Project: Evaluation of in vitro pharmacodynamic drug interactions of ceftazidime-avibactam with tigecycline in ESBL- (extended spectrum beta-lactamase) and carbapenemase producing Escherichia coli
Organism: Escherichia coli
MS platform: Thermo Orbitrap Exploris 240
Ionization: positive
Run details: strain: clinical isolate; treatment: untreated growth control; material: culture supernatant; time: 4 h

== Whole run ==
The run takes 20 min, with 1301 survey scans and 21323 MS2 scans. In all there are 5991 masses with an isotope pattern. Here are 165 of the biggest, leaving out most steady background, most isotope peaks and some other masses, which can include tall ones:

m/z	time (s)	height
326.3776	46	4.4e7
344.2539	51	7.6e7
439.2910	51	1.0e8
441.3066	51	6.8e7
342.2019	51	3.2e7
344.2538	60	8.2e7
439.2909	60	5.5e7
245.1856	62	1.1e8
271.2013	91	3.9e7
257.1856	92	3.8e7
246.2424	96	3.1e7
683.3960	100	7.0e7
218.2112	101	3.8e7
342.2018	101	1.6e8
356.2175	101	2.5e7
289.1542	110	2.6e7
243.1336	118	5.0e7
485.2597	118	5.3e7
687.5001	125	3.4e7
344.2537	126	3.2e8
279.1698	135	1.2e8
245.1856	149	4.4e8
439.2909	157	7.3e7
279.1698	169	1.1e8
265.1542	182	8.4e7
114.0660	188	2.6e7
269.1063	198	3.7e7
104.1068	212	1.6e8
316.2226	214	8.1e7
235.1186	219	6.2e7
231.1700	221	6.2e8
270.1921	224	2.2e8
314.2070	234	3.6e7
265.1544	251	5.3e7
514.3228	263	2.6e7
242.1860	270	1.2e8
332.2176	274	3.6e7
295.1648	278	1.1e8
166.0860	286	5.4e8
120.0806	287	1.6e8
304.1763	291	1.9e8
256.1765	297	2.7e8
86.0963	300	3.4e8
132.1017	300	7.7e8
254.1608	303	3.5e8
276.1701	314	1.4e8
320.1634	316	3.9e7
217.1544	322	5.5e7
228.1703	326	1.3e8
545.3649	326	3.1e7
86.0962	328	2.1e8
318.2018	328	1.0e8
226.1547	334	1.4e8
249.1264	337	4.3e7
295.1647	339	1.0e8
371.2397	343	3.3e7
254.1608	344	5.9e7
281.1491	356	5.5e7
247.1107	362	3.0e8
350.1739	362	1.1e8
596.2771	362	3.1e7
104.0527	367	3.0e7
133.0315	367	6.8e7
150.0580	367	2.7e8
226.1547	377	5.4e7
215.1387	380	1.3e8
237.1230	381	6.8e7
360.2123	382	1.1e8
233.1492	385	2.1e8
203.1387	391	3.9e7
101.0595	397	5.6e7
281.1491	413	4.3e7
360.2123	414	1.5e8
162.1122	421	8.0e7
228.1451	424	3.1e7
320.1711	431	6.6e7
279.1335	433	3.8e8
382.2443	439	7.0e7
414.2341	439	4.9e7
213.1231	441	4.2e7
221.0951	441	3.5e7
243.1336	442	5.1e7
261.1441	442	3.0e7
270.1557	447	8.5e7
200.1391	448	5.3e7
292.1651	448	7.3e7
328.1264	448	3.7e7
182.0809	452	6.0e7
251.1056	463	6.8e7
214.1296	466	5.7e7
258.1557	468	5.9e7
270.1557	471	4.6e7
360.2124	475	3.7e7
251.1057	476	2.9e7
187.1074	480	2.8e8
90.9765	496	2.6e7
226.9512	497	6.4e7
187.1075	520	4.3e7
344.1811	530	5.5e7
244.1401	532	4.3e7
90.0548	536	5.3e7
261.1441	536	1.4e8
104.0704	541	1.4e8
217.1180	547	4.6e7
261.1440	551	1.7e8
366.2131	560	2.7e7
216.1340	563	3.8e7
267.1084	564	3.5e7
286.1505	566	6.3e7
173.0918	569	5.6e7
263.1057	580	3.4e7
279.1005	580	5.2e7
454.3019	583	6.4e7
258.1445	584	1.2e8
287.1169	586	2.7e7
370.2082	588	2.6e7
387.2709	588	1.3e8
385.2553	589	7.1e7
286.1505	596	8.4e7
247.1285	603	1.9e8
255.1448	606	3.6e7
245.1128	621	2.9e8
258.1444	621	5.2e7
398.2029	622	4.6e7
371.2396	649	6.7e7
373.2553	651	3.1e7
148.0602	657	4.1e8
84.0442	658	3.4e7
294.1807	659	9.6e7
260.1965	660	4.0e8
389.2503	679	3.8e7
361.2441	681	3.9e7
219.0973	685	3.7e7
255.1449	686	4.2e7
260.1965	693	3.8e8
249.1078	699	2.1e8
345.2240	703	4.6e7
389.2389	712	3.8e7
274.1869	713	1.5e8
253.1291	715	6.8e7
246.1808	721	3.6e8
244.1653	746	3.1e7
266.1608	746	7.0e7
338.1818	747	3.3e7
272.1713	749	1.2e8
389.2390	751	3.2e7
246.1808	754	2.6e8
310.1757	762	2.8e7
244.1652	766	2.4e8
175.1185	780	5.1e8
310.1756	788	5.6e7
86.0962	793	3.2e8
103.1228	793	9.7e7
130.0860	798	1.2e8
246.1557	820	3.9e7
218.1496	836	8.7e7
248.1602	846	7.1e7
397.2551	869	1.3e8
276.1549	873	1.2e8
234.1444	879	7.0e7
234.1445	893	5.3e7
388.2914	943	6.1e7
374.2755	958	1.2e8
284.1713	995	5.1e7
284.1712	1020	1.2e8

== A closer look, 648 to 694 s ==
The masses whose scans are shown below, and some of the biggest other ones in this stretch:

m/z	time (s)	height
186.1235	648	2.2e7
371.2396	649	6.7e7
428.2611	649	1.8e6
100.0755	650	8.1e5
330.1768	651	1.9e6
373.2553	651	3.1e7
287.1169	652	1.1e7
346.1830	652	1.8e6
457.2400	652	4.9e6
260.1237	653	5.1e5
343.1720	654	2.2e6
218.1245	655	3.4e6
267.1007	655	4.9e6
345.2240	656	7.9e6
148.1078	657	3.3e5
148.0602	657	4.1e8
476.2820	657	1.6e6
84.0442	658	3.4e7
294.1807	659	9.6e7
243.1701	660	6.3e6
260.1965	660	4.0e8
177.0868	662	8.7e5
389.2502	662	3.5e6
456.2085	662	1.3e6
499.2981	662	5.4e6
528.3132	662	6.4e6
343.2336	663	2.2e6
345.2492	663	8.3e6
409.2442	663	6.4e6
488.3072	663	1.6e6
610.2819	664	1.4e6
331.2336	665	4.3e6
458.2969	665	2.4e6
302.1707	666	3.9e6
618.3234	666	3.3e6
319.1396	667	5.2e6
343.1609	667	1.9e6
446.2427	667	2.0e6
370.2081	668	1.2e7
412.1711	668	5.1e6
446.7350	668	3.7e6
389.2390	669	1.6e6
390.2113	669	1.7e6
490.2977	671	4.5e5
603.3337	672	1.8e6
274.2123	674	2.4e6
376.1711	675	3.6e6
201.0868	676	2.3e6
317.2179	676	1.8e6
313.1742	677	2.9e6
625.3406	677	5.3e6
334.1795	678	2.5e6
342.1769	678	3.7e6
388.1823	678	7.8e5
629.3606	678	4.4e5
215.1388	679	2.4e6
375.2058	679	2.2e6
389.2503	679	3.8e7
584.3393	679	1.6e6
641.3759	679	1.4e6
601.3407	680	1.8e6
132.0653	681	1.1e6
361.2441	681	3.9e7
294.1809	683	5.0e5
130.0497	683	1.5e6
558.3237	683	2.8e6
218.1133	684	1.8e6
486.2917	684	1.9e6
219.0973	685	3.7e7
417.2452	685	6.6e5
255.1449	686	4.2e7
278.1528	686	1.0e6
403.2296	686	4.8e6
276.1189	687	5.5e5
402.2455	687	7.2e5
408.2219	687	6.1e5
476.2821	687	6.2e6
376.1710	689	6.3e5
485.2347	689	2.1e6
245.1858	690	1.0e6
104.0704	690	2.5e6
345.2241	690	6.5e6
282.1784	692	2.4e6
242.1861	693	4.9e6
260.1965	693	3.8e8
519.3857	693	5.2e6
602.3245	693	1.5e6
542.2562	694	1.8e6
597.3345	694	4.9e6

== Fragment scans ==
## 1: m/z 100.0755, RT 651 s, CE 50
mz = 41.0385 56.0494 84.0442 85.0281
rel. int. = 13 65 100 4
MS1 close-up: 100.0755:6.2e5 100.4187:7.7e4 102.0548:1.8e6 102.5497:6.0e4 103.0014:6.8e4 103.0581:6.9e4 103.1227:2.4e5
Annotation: Composition C5H10NO+; not identified further. Possibly formed in the source.
Annotated peaks: m/z 84.0442 C4H6NO+ (loss of CH4); m/z 56.0494 C3H6N+ (loss of C2H4O); m/z 41.0385 C3H5+ (loss of C2H5NO)

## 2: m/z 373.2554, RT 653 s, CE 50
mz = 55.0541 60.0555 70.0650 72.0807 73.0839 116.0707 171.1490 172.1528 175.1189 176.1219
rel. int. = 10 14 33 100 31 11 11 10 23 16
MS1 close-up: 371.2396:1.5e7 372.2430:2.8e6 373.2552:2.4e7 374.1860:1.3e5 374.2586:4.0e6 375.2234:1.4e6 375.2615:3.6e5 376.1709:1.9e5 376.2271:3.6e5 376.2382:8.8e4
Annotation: C16H33N6O4+; most likely C16H32N6O4 as [M+H]+. No structure assigned. Likely class: Polypeptides.
Possible structures for C16H32N6O4 [M+H]+ (probability): Val-Val-Arg, CC(C)C(N)C(=O)NC(C(=O)NC(CCCN=C(N)N)C(=O)O)C(C)C (18%); something else (82%)
Annotated peaks: m/z 175.1189 C6H15N4O2+; m/z 171.1490 C9H19N2O+; m/z 116.0707 C5H10NO2+; m/z 72.0807 C4H10N+; m/z 70.0650 C4H8N+; m/z 55.0541 C4H7+

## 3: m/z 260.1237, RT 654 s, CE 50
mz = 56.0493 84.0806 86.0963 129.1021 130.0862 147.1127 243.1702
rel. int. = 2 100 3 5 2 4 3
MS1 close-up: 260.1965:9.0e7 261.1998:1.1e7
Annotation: Composition C10H18N3O5+; not identified further.
Annotated peaks: m/z 147.1127 C6H15N2O2+; m/z 129.1021 C6H13N2O+; m/z 84.0806 C5H10N+

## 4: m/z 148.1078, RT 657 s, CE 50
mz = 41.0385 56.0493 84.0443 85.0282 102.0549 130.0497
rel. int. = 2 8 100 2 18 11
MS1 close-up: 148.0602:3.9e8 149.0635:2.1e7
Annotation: Composition C5H14N3O2+; not identified further.
Annotated peaks: m/z 102.0549 C4H8NO2+ (loss of CH6N2); m/z 84.0443 C4H6NO+; m/z 56.0493 C3H6N+ (loss of C2H8N2O2)

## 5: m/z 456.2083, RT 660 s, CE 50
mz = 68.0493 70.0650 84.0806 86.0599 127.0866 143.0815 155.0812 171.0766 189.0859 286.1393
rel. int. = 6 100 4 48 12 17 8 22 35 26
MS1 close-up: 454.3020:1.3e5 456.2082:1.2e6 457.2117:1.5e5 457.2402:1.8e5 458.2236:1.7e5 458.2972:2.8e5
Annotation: C19H30N5O8+; most likely C19H29N5O8 as [M+H]+. No structure assigned.
Annotated peaks: m/z 286.1393 C12H20N3O5+; m/z 189.0859 C7H13N2O4+; m/z 171.0766 C7H11N2O3+; m/z 155.0812 C7H11N2O2+; m/z 143.0815 C6H11N2O2+; m/z 127.0866 C6H11N2O+; m/z 86.0599 C4H8NO+; m/z 84.0806 C5H10N+; m/z 70.0650 C4H8N+; m/z 68.0493 C4H6N+

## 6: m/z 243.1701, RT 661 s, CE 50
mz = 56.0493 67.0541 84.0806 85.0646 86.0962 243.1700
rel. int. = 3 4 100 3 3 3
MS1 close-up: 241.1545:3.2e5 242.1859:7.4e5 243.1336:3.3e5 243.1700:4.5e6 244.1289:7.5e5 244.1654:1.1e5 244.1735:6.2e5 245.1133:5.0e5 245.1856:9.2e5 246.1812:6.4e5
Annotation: Composition C12H23N2O3+; not identified further.
Annotated peaks: m/z 243.1700 C12H23N2O3+ precursor; m/z 84.0806 C5H10N+

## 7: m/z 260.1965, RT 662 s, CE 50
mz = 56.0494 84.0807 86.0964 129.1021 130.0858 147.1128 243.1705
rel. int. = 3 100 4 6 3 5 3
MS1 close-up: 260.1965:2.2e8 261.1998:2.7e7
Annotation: C12H25N3O3, seen as [M+H]+. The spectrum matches H-Lys-Leu-OH, CC(C)CC(NC(=O)C(N)CCCCN)C(=O)O (MSI level 2). No standard was run, so an isomer is possible.
Annotated peaks: m/z 243.1705 C12H23N2O3+ (loss of NH3); m/z 147.1128 C6H15N2O2+; m/z 130.0858 C6H12NO2+; m/z 129.1021 C6H13N2O+; m/z 86.0964 C5H12N+; m/z 84.0807 C5H10N+; m/z 56.0494 C3H6N+

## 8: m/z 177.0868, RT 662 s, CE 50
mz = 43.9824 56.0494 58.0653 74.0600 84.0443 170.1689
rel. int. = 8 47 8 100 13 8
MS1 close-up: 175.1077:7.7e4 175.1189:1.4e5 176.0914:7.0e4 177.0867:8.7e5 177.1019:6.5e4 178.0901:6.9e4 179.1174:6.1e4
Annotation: C6H13N2O4+; most likely C6H12N2O4 as [M+H]+. No structure assigned. Likely class: Carboxylic acids and derivatives.
Possible structures for C6H12N2O4 [M+H]+ (probability): H-Thr-Gly-OH, CC(O)C(N)C(=O)NCC(=O)O (35%); Glycyl-dl-threonine, CC(O)C(NC(=O)CN)C(=O)O (14%); something else (51%)
Annotated peaks: m/z 84.0443 C4H6NO+ (loss of C2H7NO3); m/z 74.0600 C3H8NO+; m/z 58.0653 C3H8N+; m/z 56.0494 C3H6N+

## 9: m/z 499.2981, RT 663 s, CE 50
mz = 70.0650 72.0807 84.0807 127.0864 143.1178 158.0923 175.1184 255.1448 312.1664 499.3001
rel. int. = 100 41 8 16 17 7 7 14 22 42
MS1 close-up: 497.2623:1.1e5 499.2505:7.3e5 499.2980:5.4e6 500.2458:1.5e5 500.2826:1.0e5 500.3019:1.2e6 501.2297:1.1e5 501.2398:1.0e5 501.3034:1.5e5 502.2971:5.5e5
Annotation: C21H39N8O6+; most likely C21H38N8O6 as [M+H]+. No structure assigned. Likely class: Polypeptides.
Annotated peaks: m/z 499.3001 C21H39N8O6+ precursor; m/z 312.1664 C13H22N5O4+; m/z 255.1448 C11H19N4O3+; m/z 175.1184 C6H15N4O2+; m/z 158.0923 C6H12N3O2+; m/z 143.1178 C7H15N2O+; m/z 127.0864 C6H11N2O+; m/z 84.0807 C5H10N+; m/z 72.0807 C4H10N+; m/z 70.0650 C4H8N+

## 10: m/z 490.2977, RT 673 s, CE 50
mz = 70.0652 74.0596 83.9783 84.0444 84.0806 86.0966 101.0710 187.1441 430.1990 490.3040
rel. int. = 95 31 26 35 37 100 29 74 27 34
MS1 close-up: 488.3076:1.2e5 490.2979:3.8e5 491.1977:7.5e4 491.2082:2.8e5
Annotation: Ion formula probably C20H40N7O7+. This ion alone may not settle the call.
Annotated peaks: m/z 187.1441 C9H19N2O2+; m/z 101.0710 C4H9N2O+; m/z 86.0966 C5H12N+; m/z 84.0806 C5H10N+; m/z 84.0444 C4H6NO+; m/z 74.0596 C3H8NO+; m/z 70.0652 C4H8N+

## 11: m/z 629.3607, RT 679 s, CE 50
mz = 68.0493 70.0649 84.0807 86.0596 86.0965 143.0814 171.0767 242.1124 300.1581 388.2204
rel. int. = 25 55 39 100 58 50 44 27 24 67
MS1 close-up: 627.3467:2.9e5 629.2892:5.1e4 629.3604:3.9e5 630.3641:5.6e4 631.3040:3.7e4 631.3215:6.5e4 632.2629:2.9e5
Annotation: By mass alone: 171.0767 C7H11N2O3+, 143.0814 C6H11N2O2+, 86.0965 C5H12N+, 86.0596 C4H8NO+, 84.0807 C5H10N+, 70.0649 C4H8N+, 68.0493 C4H6N+. Often a marker: 86.0965 (leucine or isoleucine immonium), 84.0807 (lysine or pipecolate immonium), 70.0649 (proline immonium); isomers are possible.

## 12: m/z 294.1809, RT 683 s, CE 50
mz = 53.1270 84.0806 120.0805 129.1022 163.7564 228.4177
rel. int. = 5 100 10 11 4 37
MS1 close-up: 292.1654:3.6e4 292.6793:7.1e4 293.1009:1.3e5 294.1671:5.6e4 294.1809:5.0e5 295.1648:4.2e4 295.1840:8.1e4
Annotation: C15H24N3O3+; most likely C15H23N3O3 as [M+H]+. No structure assigned. Likely class: Carboxylic acids and derivatives.
Possible structures for C15H23N3O3 [M+H]+ (probability): Lysylphenylalanine, NCCCCC(N)C(=O)NC(Cc1ccccc1)C(=O)O (53%); phenylalanyllysine, NCCCCC(NC(=O)C(N)Cc1ccccc1)C(=O)O (6%); something else (41%)
Annotated peaks: m/z 129.1022 C6H13N2O+; m/z 120.0805 C8H10N+; m/z 84.0806 C5H10N+

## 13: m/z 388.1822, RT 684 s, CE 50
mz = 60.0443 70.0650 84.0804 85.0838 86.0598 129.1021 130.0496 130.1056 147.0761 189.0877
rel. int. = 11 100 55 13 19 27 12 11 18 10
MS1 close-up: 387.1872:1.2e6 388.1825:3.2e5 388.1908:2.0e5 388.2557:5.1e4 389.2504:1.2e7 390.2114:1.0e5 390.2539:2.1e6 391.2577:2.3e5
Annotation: By mass alone: 147.0761 C5H11N2O3+, 130.0496 C5H8NO3+, 129.1021 C6H13N2O+, 86.0598 C4H8NO+, 84.0804 C5H10N+, 70.0650 C4H8N+, 60.0443 C2H6NO+. Often a marker: 84.0804 (lysine or pipecolate immonium), 70.0650 (proline immonium); isomers are possible.

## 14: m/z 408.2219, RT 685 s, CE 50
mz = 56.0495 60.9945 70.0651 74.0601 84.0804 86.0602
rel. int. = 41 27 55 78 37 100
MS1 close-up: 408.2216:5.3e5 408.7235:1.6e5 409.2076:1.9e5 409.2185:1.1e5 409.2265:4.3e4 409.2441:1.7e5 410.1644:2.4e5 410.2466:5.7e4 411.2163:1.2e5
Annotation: The ion is best explained as C18H34NO9+.

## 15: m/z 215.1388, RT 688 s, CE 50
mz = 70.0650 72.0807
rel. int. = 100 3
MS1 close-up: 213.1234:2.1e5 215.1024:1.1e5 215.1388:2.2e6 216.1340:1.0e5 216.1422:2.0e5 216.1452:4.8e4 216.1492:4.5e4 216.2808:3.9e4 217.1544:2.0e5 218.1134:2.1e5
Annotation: [M+H]+ of C10H18N2O3; probably H-Pro-Val-OH, CC(C)C(NC(=O)C1CCCN1)C(=O)O or a near isomer. Likely class: Carboxylic acids and derivatives.
Annotated peaks: m/z 70.0650 C4H8N+

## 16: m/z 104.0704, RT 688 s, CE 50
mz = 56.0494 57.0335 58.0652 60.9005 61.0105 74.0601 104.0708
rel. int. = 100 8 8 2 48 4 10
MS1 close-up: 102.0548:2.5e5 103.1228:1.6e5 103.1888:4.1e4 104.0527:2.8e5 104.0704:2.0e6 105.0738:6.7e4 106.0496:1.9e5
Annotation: C4H10NO2+; most likely C4H9NO2 as [M+H]+. No structure assigned.
Possible structures for C4H9NO2 [M+H]+ (probability): (3-aminooxetan-3-yl)methanol, NC1(CO)COC1 (11%); something else (89%)
Annotated peaks: m/z 104.0708 C4H10NO2+ precursor; m/z 58.0652 C3H8N+ (loss of CH2O2); m/z 57.0335 C3H5O+ (loss of CH5NO); m/z 56.0494 C3H6N+ (loss of CH4O2)

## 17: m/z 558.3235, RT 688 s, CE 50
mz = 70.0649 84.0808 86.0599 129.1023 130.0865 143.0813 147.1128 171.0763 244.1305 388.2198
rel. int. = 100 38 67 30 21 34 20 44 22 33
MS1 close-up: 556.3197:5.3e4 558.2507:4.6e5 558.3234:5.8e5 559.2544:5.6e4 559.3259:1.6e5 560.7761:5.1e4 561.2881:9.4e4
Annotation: Ion formula probably C24H44N7O8+.
Annotated peaks: m/z 244.1305 C11H14N7+; m/z 171.0763 C7H11N2O3+; m/z 147.1128 C6H15N2O2+; m/z 143.0813 C6H11N2O2+; m/z 130.0865 C6H12NO2+; m/z 129.1023 C6H13N2O+; m/z 86.0599 C4H8NO+; m/z 84.0808 C5H10N+; m/z 70.0649 C4H8N+

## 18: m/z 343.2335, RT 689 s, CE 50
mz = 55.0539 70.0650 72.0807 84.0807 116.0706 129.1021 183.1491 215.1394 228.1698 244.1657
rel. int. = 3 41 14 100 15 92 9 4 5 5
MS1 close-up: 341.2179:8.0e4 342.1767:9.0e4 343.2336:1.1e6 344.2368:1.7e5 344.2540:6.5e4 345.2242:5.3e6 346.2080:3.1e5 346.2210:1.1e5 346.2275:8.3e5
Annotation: [M+H]+ of C16H30N4O4; a weak lead is Lys-Val-Pro, CC(C)C(NC(=O)C(N)CCCCN)C(=O)N1CCCC1C(=O)O or something close to it. Likely class: Carboxylic acids and derivatives.
Possible structures for C16H30N4O4 [M+H]+ (probability): Lys-Val-Pro, CC(C)C(NC(=O)C(N)CCCCN)C(=O)N1CCCC1C(=O)O (38%); Val-Lys-Pro, CC(C)C(N)C(=O)NC(CCCCN)C(=O)N1CCCC1C(=O)O (3%); something else (59%)
Annotated peaks: m/z 244.1657 C11H22N3O3+ (loss of C5H9NO); m/z 228.1698 C11H22N3O2+; m/z 215.1394 C10H19N2O3+; m/z 183.1491 C10H19N2O+; m/z 129.1021 C6H13N2O+; m/z 116.0706 C5H10NO2+; m/z 84.0807 C5H10N+; m/z 72.0807 C4H10N+; m/z 70.0650 C4H8N+

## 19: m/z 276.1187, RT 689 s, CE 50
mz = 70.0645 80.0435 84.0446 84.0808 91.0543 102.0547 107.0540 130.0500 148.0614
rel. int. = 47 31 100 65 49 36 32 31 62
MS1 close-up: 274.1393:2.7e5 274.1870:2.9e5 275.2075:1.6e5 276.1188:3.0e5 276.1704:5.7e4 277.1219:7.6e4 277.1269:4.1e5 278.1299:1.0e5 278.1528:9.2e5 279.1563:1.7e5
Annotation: C10H18N3O6+; most likely C10H17N3O6 as [M+H]+. No structure assigned. Likely class: Carboxylic acids and derivatives.
Annotated peaks: m/z 130.0500 C5H8NO3+; m/z 102.0547 C4H8NO2+; m/z 91.0543 C7H7+; m/z 84.0808 C5H10N+; m/z 84.0446 C4H6NO+; m/z 70.0645 C4H8N+

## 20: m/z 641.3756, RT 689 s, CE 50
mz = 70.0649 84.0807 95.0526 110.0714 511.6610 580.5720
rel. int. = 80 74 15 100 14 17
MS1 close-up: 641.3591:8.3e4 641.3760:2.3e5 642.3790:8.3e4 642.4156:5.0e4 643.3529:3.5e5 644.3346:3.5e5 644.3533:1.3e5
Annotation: [M+H]+ of C32H48N8O6; a weak lead is CCC(C)C(NC(=O)C(N)CCCCN)C(=O)NC(Cc1cnc[nH]1)C(=O)N1CCCC1C(=O)NC(Cc1ccccc1)C(=O)O or something close to it. Likely class: Polypeptides.
Possible structures for C32H48N8O6 [M+H]+ (probability): CCC(C)C(NC(=O)C(N)CCCCN)C(=O)NC(Cc1cnc[nH]1)C(=O)N1CCCC1C(=O)NC(Cc1ccccc1)C(=O)O (13%); something else (87%)
Annotated peaks: m/z 110.0714 C5H8N3+; m/z 84.0807 C5H10N+; m/z 70.0649 C4H8N+

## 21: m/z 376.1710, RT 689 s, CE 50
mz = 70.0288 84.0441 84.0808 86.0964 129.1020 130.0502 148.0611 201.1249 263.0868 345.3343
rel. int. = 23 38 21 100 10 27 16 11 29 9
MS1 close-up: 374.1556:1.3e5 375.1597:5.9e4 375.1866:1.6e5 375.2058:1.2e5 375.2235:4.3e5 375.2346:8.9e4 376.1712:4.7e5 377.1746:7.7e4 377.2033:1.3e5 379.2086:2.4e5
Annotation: C15H26N3O8+; most likely C15H25N3O8 as [M+H]+. No structure assigned.
Possible structures for C15H25N3O8 [M+H]+ (probability): Leu-Asp-Glu, CC(C)CC(N)C(=O)NC(CC(=O)O)C(=O)NC(CCC(=O)O)C(=O)O (13%); Ile-Asp-Glu, CCC(C)C(N)C(=O)NC(CC(=O)O)C(=O)NC(CCC(=O)O)C(=O)O (8%); something else (79%)
Annotated peaks: m/z 263.0868 C9H15N2O7+; m/z 201.1249 C12H15N3+•; m/z 148.0611 C5H10NO4+; m/z 130.0502 C5H8NO3+; m/z 129.1020 C6H13N2O+; m/z 86.0964 C5H12N+; m/z 84.0808 C5H10N+; m/z 84.0441 C4H6NO+; m/z 70.0288 C3H4NO+

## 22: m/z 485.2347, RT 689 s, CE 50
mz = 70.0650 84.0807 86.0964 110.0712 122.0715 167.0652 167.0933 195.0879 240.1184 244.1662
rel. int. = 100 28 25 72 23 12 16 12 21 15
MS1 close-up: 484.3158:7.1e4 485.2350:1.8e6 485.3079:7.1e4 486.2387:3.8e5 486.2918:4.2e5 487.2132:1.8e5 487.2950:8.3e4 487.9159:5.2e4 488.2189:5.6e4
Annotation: Composition C20H33N6O8+; not identified further. A better scan would help confirm this.
Annotated peaks: m/z 244.1662 C11H22N3O3+; m/z 240.1184 C7H18N3O6+; m/z 195.0879 C8H11N4O2+; m/z 167.0933 C7H11N4O+; m/z 167.0652 C4H11N2O5+; m/z 122.0715 C6H8N3+; m/z 110.0712 C5H8N3+; m/z 86.0964 C5H12N+; m/z 84.0807 C5H10N+; m/z 70.0650 C4H8N+

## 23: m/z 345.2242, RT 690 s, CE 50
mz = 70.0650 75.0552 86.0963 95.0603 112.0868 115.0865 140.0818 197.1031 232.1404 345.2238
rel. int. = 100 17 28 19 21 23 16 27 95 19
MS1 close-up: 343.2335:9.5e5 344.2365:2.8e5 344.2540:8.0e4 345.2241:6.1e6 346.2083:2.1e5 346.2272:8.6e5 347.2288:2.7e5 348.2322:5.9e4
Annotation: [M+H]+ of C14H28N6O4; a weak lead is Gly-Arg-Ile, CCC(C)C(NC(=O)C(CCCN=C(N)N)NC(=O)CN)C(=O)O or something close to it. Likely class: Polypeptides.
Annotated peaks: m/z 345.2238 C14H29N6O4+ precursor; m/z 232.1404 C8H18N5O3+; m/z 197.1031 C8H13N4O2+; m/z 140.0818 C6H10N3O+; m/z 115.0865 C5H11N2O+; m/z 112.0868 C5H10N3+; m/z 95.0603 C5H7N2+; m/z 86.0963 C5H12N+; m/z 75.0552 C2H7N2O+; m/z 70.0650 C4H8N+

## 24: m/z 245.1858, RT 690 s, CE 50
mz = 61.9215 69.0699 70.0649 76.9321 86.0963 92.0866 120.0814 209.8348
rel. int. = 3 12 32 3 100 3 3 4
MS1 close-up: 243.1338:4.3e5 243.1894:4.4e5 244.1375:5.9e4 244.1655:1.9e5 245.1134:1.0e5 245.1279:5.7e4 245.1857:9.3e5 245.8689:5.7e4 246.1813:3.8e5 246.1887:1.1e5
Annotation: [M+H]+ of C12H24N2O3; a weak lead is H-Leu-Ile-OH, CCC(C)C(NC(=O)C(N)CC(C)C)C(=O)O or something close to it. Likely class: Carboxylic acids and derivatives.
Annotated peaks: m/z 86.0963 C5H12N+; m/z 70.0649 C4H8N+; m/z 69.0699 C5H9+

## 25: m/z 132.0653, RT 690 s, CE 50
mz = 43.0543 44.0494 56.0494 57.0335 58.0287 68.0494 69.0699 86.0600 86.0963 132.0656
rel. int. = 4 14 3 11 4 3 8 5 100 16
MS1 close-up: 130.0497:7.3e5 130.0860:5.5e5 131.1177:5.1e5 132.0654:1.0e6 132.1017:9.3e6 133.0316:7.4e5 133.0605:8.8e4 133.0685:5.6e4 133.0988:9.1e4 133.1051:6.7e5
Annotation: Composition C5H10NO3+; not identified further. Much of the strong signal is not assigned to this ion. The spectrum may be mixed.

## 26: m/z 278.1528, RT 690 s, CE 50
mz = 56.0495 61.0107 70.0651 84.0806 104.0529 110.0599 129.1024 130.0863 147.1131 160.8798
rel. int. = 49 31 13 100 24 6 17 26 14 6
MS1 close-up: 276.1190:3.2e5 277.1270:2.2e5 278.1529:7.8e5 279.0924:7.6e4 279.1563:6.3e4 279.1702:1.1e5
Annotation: [M+H]+ of C11H23N3O3S; a weak lead is methionyllysine, CSCCC(N)C(=O)NC(CCCCN)C(=O)O or something close to it. Likely class: Carboxylic acids and derivatives.
Annotated peaks: m/z 147.1131 C6H15N2O2+; m/z 130.0863 C6H12NO2+; m/z 129.1024 C6H13N2O+; m/z 110.0599 C6H8NO+; m/z 104.0529 C4H10NS+; m/z 84.0806 C5H10N+; m/z 70.0651 C4H8N+; m/z 61.0107 C2H5S+; m/z 56.0495 C3H6N+

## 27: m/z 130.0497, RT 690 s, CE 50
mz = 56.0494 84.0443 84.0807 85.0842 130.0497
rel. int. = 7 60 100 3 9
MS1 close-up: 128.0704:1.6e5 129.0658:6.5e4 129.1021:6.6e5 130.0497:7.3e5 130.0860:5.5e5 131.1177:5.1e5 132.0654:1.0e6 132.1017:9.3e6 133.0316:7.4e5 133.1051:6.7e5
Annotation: Composition C5H8NO3+; not identified further. Possibly formed in the source. Much of the strong signal is not assigned to this ion.

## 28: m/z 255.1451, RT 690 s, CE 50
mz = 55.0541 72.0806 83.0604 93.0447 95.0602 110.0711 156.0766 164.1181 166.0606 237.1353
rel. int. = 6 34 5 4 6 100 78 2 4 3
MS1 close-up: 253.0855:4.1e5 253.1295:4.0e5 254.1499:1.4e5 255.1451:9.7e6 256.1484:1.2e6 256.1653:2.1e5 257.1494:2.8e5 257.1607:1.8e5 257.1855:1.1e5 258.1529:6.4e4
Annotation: [M+H]+ of C11H18N4O3; probably valylhistidine, CC(C)C(N)C(=O)NC(Cc1cnc[nH]1)C(=O)O or a near isomer. Likely class: Carboxylic acids and derivatives.
Annotated peaks: m/z 156.0766 C6H10N3O2+ (loss of C5H9NO); m/z 110.0711 C5H8N3+; m/z 95.0602 C5H7N2+; m/z 83.0604 C4H7N2+; m/z 72.0806 C4H10N+; m/z 55.0541 C4H7+

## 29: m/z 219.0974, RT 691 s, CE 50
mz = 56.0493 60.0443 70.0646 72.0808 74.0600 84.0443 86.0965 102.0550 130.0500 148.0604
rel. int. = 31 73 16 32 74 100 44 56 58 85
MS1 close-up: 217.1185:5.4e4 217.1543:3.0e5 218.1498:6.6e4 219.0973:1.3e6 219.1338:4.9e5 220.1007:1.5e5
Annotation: [M+H]+ of C8H14N2O5; a weak lead is Alanine glutamate, CC(N)C(=O)NC(CCC(=O)O)C(=O)O or something close to it. Likely class: Carboxylic acids and derivatives.
Annotated peaks: m/z 148.0604 C5H10NO4+ (loss of C3H5NO); m/z 130.0500 C5H8NO3+ (loss of C3H7NO2); m/z 102.0550 C4H8NO2+; m/z 86.0965 C5H12N+; m/z 84.0443 C4H6NO+; m/z 74.0600 C3H8NO+; m/z 72.0808 C4H10N+; m/z 70.0646 C4H8N+; m/z 60.0443 C2H6NO+; m/z 56.0493 C3H6N+

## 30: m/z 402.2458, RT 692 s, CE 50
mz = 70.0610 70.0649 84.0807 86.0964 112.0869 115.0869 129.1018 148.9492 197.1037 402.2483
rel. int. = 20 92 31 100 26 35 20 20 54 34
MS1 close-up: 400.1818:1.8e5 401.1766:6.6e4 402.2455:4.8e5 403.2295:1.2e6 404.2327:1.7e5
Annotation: C16H32N7O5+; most likely C16H31N7O5 as [M+H]+. No structure assigned. A better scan would help confirm this.
Annotated peaks: m/z 402.2483 C16H32N7O5+ precursor; m/z 197.1037 C8H13N4O2+; m/z 129.1018 C6H13N2O+; m/z 115.0869 C5H11N2O+; m/z 112.0869 C5H10N3+; m/z 86.0964 C5H12N+; m/z 84.0807 C5H10N+; m/z 70.0649 C4H8N+

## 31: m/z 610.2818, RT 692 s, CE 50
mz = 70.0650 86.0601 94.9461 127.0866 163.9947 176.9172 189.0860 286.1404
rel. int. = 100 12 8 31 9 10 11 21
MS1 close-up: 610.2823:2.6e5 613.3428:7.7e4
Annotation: [M+H]+ of C26H39N7O10; a weak lead is NCC(=O)N1CCCC1C(=O)N1CC(O)CC1C(=O)NCC(=O)N1CCCC1C(=O)N1CC(O)CC1C(=O)NCC(=O)O or something close to it. Likely class: Carboxylic acids and derivatives.
Annotated peaks: m/z 286.1404 C13H16N7O+; m/z 189.0860 C7H13N2O4+; m/z 127.0866 C6H11N2O+; m/z 86.0601 C4H8NO+; m/z 70.0650 C4H8N+

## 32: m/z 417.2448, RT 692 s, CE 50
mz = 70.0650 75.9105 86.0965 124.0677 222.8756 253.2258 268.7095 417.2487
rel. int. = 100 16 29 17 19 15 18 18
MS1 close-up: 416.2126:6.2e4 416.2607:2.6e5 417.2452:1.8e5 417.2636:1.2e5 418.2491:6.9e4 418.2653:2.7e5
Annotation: C17H33N6O6+; most likely C17H32N6O6 as [M+H]+. No structure assigned. A better scan would help confirm this.
Annotated peaks: m/z 417.2487 C17H33N6O6+ precursor; m/z 86.0965 C5H12N+; m/z 70.0650 C4H8N+

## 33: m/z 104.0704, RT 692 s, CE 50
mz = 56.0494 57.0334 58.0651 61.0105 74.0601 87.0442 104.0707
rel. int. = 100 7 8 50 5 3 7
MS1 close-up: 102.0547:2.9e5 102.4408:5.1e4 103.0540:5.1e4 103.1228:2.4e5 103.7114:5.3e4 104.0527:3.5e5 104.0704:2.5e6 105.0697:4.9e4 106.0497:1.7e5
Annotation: C4H10NO2+; most likely C4H9NO2 as [M+H]+. No structure assigned.
Possible structures for C4H9NO2 [M+H]+ (probability): (3-aminooxetan-3-yl)methanol, NC1(CO)COC1 (11%); something else (89%)
Annotated peaks: m/z 104.0707 C4H10NO2+ precursor; m/z 74.0601 C3H8NO+ (loss of CH2O); m/z 58.0651 C3H8N+ (loss of CH2O2); m/z 57.0334 C3H5O+ (loss of CH5NO); m/z 56.0494 C3H6N+ (loss of CH4O2)

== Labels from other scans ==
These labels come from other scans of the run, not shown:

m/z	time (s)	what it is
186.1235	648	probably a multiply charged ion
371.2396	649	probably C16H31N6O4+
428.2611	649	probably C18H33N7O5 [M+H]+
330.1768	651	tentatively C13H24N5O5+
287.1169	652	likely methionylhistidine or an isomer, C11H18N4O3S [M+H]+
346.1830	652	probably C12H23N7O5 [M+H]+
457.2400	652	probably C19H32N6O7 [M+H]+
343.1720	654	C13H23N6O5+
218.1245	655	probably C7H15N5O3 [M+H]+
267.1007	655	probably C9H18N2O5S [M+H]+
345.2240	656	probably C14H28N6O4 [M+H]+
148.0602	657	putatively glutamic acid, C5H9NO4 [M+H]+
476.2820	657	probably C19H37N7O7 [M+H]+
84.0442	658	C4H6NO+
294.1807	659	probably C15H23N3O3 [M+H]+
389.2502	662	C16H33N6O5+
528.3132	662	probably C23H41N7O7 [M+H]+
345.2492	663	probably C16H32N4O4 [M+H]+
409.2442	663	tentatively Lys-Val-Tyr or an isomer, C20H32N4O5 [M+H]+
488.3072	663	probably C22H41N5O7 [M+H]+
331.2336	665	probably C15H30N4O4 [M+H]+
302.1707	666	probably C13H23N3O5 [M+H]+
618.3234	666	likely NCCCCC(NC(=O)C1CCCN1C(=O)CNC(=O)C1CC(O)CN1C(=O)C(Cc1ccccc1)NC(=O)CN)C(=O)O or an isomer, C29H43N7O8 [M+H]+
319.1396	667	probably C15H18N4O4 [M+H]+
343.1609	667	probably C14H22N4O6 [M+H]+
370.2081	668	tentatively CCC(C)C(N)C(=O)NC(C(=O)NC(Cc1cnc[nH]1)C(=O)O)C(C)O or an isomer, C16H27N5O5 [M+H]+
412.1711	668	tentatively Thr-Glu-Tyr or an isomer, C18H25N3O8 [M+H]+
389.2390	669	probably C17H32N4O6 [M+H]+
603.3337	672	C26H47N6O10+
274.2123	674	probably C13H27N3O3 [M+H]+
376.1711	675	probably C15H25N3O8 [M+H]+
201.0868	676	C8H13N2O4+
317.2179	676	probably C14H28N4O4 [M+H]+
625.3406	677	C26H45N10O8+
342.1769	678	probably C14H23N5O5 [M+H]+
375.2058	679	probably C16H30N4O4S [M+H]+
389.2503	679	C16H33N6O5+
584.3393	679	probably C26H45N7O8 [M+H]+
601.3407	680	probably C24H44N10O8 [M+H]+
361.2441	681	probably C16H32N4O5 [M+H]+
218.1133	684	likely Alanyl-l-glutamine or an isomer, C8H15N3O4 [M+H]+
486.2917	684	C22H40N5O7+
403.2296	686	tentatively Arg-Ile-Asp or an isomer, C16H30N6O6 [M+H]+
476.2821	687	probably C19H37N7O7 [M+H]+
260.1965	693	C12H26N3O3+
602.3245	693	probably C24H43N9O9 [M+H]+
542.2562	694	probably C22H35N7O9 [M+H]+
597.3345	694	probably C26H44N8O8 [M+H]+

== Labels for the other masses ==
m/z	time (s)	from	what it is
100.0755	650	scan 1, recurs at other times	C5H10NO+ (perhaps background, or a peak's tail)
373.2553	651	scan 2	probably C16H32N6O4 [M+H]+
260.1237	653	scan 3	C10H18N3O5+
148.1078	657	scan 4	C5H14N3O2+
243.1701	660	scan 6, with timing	probably [M+H-NH3]+ of the molecule that gives 260.1965 (putatively H-Lys-Leu-OH or an isomer)
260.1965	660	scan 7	putatively H-Lys-Leu-OH or an isomer, C12H25N3O3 [M+H]+
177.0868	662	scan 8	probably C6H12N2O4 [M+H]+
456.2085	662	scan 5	probably C19H29N5O8 [M+H]+
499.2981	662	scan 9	probably C21H38N8O6 [M+H]+
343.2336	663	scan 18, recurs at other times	tentatively Lys-Val-Pro or an isomer, C16H30N4O4 [M+H]+ (perhaps background, or a peak's tail)
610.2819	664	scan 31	tentatively NCC(=O)N1CCCC1C(=O)N1CC(O)CC1C(=O)NCC(=O)N1CCCC1C(=O)N1CC(O)CC1C(=O)NCC(=O)O or an isomer, C26H39N7O10 [M+H]+
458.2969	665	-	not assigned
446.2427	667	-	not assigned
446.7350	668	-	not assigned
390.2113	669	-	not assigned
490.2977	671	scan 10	tentatively C20H40N7O7+
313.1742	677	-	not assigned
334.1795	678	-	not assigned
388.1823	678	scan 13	not assigned
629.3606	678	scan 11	not assigned
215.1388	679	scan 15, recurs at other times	likely H-Pro-Val-OH or an isomer, C10H18N2O3 [M+H]+ (perhaps background, or a peak's tail)
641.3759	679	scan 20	tentatively CCC(C)C(NC(=O)C(N)CCCCN)C(=O)NC(Cc1cnc[nH]1)C(=O)N1CCCC1C(=O)NC(Cc1ccccc1)C(=O)O or an isomer, C32H48N8O6 [M+H]+
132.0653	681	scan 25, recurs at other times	probably C5H10NO3+ (the spectrum may be mixed) (perhaps background, or a peak's tail)
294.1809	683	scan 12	probably C15H23N3O3 [M+H]+
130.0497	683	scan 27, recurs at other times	probably C5H8NO3+ (the spectrum may be mixed) (perhaps background, or a peak's tail)
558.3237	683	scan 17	tentatively C24H44N7O8+
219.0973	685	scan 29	tentatively Alanine glutamate or an isomer, C8H14N2O5 [M+H]+
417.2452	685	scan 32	probably C17H32N6O6 [M+H]+
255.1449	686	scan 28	likely valylhistidine or an isomer, C11H18N4O3 [M+H]+
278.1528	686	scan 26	tentatively methionyllysine or an isomer, C11H23N3O3S [M+H]+
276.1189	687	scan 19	probably C10H17N3O6 [M+H]+
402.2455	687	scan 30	probably C16H31N7O5 [M+H]+
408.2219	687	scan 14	C18H34NO9+
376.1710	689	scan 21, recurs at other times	probably C15H25N3O8 [M+H]+ (perhaps background, or a peak's tail)
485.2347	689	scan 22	probably C20H33N6O8+
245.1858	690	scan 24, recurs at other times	tentatively H-Leu-Ile-OH or an isomer, C12H24N2O3 [M+H]+ (perhaps background, or a peak's tail)
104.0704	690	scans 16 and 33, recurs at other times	probably C4H9NO2 [M+H]+ (perhaps background, or a peak's tail)
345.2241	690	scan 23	tentatively Gly-Arg-Ile or an isomer, C14H28N6O4 [M+H]+
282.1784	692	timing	probably [M+Na]+ of the molecule that gives 260.1965 (C12H25N3O3)
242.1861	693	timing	probably [M+H-H2O]+ of the molecule that gives 260.1965 (C12H25N3O3)
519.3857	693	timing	probably [2M+H]+ of the molecule that gives 260.1965 (C12H25N3O3)

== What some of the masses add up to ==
- At 660 s, 2 masses probably come from one molecule, putatively H-Lys-Leu-OH or an isomer (C12H25N3O3): 260.1965 [M+H]+ and 243.1701 [M+H-NH3]+.
- At 693 s, 4 masses probably come from one molecule, C12H25N3O3: 260.1965 [M+H]+, 282.1784 [M+Na]+, 242.1861 [M+H-H2O]+ and 519.3857 [2M+H]+.